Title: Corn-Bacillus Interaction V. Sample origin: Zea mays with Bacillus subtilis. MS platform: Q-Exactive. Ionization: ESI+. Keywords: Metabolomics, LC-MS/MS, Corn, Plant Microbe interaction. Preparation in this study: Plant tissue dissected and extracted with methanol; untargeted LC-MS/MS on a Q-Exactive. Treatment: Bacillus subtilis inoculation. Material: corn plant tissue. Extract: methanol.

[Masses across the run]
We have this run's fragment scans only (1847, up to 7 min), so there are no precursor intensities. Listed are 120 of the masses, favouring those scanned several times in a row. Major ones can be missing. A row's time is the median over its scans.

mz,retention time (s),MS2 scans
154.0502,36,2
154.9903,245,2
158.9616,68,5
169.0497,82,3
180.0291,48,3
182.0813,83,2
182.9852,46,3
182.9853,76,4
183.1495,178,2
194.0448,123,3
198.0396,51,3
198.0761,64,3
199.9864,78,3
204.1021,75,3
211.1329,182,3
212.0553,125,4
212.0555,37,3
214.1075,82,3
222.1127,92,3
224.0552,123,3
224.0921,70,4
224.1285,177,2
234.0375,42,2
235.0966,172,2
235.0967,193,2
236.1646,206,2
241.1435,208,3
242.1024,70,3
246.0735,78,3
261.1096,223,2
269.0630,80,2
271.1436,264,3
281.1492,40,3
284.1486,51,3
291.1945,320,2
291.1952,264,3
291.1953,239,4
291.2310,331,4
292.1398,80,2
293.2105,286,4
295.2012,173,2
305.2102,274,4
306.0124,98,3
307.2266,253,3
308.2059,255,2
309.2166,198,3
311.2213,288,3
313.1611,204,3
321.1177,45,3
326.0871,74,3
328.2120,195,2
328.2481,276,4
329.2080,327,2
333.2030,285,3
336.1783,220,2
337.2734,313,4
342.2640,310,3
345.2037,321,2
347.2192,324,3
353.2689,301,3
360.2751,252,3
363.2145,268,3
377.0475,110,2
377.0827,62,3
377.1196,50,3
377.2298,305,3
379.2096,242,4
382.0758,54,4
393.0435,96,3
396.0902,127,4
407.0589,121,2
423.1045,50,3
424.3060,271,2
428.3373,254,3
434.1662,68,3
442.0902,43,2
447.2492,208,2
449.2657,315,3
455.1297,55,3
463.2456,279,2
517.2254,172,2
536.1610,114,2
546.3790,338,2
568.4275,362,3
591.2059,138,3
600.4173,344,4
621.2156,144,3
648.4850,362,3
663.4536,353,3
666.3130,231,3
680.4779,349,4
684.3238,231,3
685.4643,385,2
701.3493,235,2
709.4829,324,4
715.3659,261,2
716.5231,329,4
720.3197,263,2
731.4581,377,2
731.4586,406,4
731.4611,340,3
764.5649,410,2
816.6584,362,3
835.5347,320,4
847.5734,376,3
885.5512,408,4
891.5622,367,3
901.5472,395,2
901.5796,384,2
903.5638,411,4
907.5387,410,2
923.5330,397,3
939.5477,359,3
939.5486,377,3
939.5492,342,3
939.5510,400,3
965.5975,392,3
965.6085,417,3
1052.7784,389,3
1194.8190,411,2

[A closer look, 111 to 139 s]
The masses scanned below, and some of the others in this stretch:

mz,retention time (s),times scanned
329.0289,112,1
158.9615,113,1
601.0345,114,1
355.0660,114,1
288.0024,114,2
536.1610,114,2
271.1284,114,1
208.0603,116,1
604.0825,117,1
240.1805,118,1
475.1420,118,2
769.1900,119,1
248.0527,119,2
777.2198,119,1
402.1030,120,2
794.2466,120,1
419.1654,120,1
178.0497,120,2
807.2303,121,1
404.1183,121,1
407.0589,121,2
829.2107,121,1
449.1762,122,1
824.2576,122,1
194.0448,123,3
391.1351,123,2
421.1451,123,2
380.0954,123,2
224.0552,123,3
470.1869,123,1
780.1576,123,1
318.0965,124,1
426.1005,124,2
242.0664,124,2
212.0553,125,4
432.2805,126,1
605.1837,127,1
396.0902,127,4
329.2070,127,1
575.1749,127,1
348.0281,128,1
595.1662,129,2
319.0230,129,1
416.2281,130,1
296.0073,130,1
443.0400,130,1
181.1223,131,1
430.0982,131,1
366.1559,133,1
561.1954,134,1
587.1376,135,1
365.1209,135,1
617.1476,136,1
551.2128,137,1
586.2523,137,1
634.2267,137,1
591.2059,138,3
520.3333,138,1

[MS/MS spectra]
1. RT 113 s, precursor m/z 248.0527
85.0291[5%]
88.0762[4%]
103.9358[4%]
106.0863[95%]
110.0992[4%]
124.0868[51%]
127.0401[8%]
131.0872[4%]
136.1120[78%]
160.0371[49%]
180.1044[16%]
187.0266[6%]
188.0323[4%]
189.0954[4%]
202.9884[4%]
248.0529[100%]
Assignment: The ion is C10H11NNaO5+. Another ion of the same compound would help confirm this. Much of the strong signal is not assigned to this ion.

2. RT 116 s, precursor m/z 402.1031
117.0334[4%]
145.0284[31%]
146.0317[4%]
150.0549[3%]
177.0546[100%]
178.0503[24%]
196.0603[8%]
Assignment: Formula candidates: C16H20NO11+ 0.86.

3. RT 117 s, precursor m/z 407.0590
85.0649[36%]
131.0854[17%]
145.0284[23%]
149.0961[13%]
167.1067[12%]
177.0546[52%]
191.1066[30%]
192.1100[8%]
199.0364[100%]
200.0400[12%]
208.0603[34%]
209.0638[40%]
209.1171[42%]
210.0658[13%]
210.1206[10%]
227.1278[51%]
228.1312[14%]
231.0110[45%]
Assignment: Tentatively 2-Feruloylhydroxycitric acid, COc1cc(C=CC(=O)OC(C(=O)O)C(O)(CC(=O)O)C(=O)O)ccc1O or a related isomer (C16H16O11, [M+Na]+).
Possible structures for C16H16O11 [M+Na]+ (probability): 2-Feruloylhydroxycitric acid, COc1cc(C=CC(=O)OC(C(=O)O)C(O)(CC(=O)O)C(=O)O)ccc1O (38%); none of these (62%)

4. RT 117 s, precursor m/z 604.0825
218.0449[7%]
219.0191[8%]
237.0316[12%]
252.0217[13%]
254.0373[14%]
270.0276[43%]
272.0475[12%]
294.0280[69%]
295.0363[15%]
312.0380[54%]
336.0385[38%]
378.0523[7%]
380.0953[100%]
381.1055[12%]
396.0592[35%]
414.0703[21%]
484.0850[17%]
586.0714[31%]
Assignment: Formula candidates: C24H24NNaO14P+ 0.27. Mass differences fit H2O to 586.0714.

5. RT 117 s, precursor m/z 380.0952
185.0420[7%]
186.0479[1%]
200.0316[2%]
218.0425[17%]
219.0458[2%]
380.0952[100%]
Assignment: [M+Na]+ of C15H19NO9; probably HMBOA + O-Hex, COc1ccc2c(c1)OC(OC1OC(CO)C(O)C(O)C1O)C(=O)N2 or a near isomer.

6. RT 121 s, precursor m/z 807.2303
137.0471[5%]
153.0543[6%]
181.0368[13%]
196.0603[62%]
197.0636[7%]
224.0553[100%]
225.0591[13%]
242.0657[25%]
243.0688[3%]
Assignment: The ion is C32H43N2O22+. Class: Organooxygen compounds.

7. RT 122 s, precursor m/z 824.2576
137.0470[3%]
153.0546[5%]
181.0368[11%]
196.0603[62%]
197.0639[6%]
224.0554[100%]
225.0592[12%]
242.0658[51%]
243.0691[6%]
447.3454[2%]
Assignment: Tentatively COc1ccc2c(c1OC)OC(OC1OC(CO)C(O)C(O)C1O)C(=O)N2O or a related isomer (C16H21NO11, [2M+NH4]+). Class: Organooxygen compounds. Another ion of the same compound would help confirm this.

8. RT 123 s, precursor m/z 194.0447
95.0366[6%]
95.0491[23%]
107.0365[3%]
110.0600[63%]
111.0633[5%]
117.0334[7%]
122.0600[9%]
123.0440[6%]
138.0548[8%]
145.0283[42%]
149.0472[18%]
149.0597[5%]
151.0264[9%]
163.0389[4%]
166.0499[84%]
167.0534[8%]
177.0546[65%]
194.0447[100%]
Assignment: The ion is C9H8NO4+. Possibly formed in the source.

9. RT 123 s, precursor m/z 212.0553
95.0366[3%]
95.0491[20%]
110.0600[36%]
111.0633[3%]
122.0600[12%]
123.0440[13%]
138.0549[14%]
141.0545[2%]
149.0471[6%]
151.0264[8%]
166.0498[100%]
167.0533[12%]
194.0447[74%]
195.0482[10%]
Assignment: The ion is C9H10NO5+. Class: Benzoxazines.

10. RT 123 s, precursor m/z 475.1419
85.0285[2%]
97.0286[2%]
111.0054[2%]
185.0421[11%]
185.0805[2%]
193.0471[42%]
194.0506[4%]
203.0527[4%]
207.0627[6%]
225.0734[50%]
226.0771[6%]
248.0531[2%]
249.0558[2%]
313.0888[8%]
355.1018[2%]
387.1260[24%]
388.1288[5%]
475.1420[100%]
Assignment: C18H28NaO13+; most likely C18H28O13 as [M+Na]+. No structure assigned.

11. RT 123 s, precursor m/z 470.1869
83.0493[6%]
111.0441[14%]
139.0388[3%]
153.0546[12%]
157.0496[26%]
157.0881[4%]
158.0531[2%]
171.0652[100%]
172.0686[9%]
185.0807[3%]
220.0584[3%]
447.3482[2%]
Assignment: C18H32NO13+; most likely C18H28O13 as [M+NH4]+. No structure assigned.

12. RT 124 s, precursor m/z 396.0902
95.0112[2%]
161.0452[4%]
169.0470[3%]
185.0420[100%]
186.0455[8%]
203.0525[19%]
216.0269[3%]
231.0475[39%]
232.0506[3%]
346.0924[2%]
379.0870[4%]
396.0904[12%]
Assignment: [M+Na]+ of C15H19NO10; probably DIMBOA + O-Hex, COc1ccc2c(c1)OC(OC1OC(CO)C(O)C(O)C1O)C(=O)N2O or a near isomer.

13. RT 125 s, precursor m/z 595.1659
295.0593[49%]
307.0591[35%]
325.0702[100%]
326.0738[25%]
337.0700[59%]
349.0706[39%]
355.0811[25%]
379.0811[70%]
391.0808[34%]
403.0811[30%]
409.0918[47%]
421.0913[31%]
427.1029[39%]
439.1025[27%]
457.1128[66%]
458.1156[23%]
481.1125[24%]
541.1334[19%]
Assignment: [M+H]+ of Vicenin 2 (C27H30O15); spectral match. O=c1cc(-c2ccc(O)cc2)oc2c(C3OC(CO)C(O)C(O)C3O)c(O)c(C3OC(CO)C(O)C(O)C3O)c(O)c12 Could also be 5,7-dihydroxy-3-(4-hydroxyphenyl)-6,8-bis[3,4,5-trihydroxy-6-(hydroxymethyl)oxan-2-yl]chromen-4-one (O=c1c(-c2ccc(O)cc2)coc2c(C3OC(CO)C(O)C(O)C3O)c(O)c(C3OC(CO)C(O)C(O)C3O)c(O)c12). Belongs to Flavonoids.

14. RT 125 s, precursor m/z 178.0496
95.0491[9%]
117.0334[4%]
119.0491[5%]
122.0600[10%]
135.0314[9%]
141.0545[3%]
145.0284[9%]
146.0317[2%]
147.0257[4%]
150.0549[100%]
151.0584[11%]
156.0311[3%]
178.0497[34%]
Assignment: The ion is C9H8NO3+.

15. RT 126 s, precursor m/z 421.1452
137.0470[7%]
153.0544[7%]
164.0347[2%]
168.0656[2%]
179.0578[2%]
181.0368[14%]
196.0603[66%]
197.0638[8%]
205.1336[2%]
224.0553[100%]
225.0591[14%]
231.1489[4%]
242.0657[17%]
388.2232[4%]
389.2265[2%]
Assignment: Comes out with scan 7, and together they fit one molecule, C16H21NO11, as [2M+NH4]+ there and [M+NH4]+ here. [M+NH4]+ of C16H21NO11; probably COc1ccc2c(c1OC)OC(OC1OC(CO)C(O)C(O)C1O)C(=O)N2O or a near isomer. Class: Organooxygen compounds.

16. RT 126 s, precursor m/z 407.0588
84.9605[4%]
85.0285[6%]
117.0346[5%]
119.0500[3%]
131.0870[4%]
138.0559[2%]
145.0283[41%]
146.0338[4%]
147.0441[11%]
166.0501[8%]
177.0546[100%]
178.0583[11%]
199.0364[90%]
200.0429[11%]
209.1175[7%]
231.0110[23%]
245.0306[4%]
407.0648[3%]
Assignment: C16H16NaO11+; most likely C16H16O11 as [M+Na]+. No structure assigned.
Possible structures for C16H16O11 [M+Na]+ (probability): 2-Feruloylhydroxycitric acid, COc1cc(C=CC(=O)OC(C(=O)O)C(O)(CC(=O)O)C(=O)O)ccc1O (45%); none of these (55%)

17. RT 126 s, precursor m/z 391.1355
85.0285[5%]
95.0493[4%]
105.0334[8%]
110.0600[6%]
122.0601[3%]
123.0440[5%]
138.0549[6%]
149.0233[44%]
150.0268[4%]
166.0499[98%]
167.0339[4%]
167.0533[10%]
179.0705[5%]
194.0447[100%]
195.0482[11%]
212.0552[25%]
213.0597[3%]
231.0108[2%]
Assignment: Comes out with scan 12, and together they fit one molecule, C15H19NO10, as [M+Na]+ there and [M+NH4]+ here. [M+NH4]+ of C15H19NO10; probably DIMBOA + O-Hex, COc1ccc2c(c1)OC(OC1OC(CO)C(O)C(O)C1O)C(=O)N2O or a near isomer. Class: Organooxygen compounds.

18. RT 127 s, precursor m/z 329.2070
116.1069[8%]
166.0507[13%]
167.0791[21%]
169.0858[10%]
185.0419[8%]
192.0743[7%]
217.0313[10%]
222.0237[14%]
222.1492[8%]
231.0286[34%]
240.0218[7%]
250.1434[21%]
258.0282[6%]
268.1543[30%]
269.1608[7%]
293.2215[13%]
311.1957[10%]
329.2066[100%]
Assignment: Mass differences fit H2O to 311.1957.

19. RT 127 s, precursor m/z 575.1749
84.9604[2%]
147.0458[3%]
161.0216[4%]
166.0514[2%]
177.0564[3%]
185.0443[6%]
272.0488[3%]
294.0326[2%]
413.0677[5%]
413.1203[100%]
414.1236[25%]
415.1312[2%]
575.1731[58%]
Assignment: C26H32NaO13+; most likely C26H32O13 as [M+Na]+. No structure assigned.

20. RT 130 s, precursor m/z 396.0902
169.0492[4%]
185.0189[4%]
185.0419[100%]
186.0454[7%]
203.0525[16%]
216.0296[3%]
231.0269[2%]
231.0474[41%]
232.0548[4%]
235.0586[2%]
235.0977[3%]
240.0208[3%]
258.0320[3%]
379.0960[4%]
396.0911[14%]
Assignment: [M+Na]+ of C15H19NO10; probably DIMBOA + O-Hex, COc1ccc2c(c1)OC(OC1OC(CO)C(O)C(O)C1O)C(=O)N2O or a near isomer.

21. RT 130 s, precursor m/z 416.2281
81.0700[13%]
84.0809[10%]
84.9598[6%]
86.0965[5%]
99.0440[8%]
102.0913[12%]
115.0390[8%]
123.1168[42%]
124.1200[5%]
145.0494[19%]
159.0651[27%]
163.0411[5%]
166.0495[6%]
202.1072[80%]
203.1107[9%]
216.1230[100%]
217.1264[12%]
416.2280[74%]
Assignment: C20H34NO8+; most likely C20H33NO8 as [M+H]+. No structure assigned.

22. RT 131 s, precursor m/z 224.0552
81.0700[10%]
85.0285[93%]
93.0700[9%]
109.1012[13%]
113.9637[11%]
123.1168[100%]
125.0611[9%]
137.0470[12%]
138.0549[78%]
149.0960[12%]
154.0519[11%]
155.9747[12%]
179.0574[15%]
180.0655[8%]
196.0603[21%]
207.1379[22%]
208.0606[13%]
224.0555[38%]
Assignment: Tentative composition C10H10NO5+. This scan alone may not settle the call.

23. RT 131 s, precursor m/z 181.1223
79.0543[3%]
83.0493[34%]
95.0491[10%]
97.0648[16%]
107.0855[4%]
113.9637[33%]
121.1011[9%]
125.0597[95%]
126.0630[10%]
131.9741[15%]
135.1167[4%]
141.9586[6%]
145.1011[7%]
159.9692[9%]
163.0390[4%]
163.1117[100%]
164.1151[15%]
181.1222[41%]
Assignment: C11H17O2+; most likely C11H16O2 as [M+H]+. No structure assigned.

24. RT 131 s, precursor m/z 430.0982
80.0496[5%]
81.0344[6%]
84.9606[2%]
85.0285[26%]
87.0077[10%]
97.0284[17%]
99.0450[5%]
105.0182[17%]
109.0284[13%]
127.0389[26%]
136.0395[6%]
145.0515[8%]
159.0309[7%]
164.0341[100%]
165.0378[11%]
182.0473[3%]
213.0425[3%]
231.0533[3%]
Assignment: C17H20NO12+; most likely C17H19NO12 as [M+H]+. No structure assigned.
Possible structures for C17H19NO12 [M+H]+ (probability): O=C(O)CC(=O)OCC1OC(OC2Oc3ccccc3N(O)C2=O)C(O)C(O)C1O (in silico) (16%); none of these (84%)

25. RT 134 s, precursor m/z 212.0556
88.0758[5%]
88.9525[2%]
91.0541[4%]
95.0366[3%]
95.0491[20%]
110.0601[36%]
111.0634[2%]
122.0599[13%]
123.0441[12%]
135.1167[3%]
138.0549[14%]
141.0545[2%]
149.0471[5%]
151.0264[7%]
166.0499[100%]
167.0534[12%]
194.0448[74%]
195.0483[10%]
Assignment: Likely DIMBOA, COc1ccc2c(c1)OC(O)C(=O)N2O (C9H9NO5, [M+H]+). Class: Benzoxazines.
Possible structures for C9H9NO5 [M+H]+ (probability): DIMBOA, COc1ccc2c(c1)OC(O)C(=O)N2O (79%); none of these (21%)

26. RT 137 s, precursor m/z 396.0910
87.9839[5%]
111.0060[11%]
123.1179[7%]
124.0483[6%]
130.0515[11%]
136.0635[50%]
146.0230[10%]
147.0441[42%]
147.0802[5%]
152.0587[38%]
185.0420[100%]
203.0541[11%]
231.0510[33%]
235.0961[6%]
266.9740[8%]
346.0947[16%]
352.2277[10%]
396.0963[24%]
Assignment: Tentatively DIMBOA + O-Hex, COc1ccc2c(c1)OC(OC1OC(CO)C(O)C(O)C1O)C(=O)N2O or a related isomer (C15H19NO10, [M+Na]+). This scan alone may not settle the call.

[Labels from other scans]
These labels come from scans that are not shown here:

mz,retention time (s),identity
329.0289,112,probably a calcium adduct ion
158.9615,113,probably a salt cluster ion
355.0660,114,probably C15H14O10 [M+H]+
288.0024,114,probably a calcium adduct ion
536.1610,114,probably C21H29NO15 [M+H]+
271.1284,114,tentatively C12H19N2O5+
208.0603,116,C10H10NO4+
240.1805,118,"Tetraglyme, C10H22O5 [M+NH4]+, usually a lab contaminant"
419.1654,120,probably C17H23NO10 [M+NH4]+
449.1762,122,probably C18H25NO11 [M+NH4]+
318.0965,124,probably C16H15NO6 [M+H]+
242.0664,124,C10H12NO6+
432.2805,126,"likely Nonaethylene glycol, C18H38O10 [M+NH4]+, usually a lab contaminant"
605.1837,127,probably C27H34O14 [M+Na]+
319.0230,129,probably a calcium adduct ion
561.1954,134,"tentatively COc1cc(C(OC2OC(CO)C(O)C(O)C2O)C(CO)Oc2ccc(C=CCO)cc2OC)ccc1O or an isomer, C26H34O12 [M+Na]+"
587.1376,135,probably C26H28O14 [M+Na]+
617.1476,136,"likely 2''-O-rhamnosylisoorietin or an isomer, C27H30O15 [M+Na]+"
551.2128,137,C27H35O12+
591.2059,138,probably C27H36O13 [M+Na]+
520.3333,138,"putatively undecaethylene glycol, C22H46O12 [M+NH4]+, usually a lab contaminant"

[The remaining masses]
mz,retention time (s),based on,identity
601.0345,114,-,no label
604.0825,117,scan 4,no label
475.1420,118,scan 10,probably C18H28O13 [M+Na]+
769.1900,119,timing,probably [2M+Na]+ of the molecule that gives 391.1351 (likely DIMBOA + O-Hex or an isomer)
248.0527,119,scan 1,probably C10H11NNaO5+ (the spectrum may be mixed)
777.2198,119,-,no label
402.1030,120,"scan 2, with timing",probably [M+NH4]+ of the molecule that gives 407.0589 (tentatively 2-Feruloylhydroxycitric acid or an isomer)
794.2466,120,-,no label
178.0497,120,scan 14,C9H8NO3+
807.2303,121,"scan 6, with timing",probably [2M+H]+ of the molecule that gives 421.1451 (C16H21NO11)
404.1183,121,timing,probably [M+H]+ of the molecule that gives 421.1451 (C16H21NO11)
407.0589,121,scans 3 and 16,"tentatively 2-Feruloylhydroxycitric acid or an isomer, C16H16O11 [M+Na]+"
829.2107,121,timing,probably [2M+Na]+ of the molecule that gives 421.1451 (C16H21NO11)
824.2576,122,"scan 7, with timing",probably [2M+NH4]+ of the molecule that gives 421.1451 (C16H21NO11)
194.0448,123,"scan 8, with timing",probably [M+H-H2O]+ of the molecule that gives 212.0553 (likely DIMBOA)
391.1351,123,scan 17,"likely DIMBOA + O-Hex or an isomer, C15H19NO10 [M+NH4]+"
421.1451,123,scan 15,"likely COc1ccc2c(c1OC)OC(OC1OC(CO)C(O)C(O)C1O)C(=O)N2O or an isomer, C16H21NO11 [M+NH4]+"
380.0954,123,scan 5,"likely HMBOA + O-Hex or an isomer, C15H19NO9 [M+Na]+"
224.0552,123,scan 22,tentatively C10H10NO5+
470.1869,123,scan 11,probably C18H28O13 [M+NH4]+
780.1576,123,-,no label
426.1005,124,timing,probably [M+Na]+ of the molecule that gives 421.1451 (C16H21NO11)
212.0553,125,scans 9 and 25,"likely DIMBOA, C9H9NO5 [M+H]+"
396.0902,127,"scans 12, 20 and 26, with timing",probably [M+Na]+ of the molecule that gives 391.1351 (likely DIMBOA + O-Hex or an isomer)
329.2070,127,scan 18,no label
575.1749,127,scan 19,probably C26H32O13 [M+Na]+
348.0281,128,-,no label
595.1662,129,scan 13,"putatively Vicenin 2 or an isomer, C27H30O15 [M+H]+"
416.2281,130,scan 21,probably C20H33NO8 [M+H]+
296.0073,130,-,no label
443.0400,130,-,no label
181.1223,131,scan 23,probably C11H16O2 [M+H]+
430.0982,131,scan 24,probably C17H19NO12 [M+H]+
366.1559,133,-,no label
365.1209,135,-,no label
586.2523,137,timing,probably [M+NH4]+ of the molecule that gives 591.2059 (C27H36O13)
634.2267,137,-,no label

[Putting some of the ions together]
- At 121 s, 2 masses probably come from one molecule, tentatively 2-Feruloylhydroxycitric acid or an isomer (C16H16O11): 407.0589 [M+Na]+ and 402.1030 [M+NH4]+.
- At 123 s, 3 masses probably come from one molecule, likely DIMBOA + O-Hex or an isomer (C15H19NO10): 391.1351 [M+NH4]+, 396.0902 [M+Na]+ and 769.1900 [2M+Na]+.
- At 123 s, 6 masses probably come from one molecule, likely COc1ccc2c(c1OC)OC(OC1OC(CO)C(O)C(O)C1O)C(=O)N2O or an isomer (C16H21NO11): 421.1451 [M+NH4]+, 404.1183 [M+H]+, 426.1005 [M+Na]+, 807.2303 [2M+H]+, 829.2107 [2M+Na]+ and 824.2576 [2M+NH4]+.
- At 125 s, 2 masses probably come from one molecule, likely DIMBOA (C9H9NO5): 212.0553 [M+H]+ and 194.0448 [M+H-H2O]+.
- At 138 s, 2 masses probably come from one molecule, C27H36O13: 591.2059 [M+Na]+ and 586.2523 [M+NH4]+.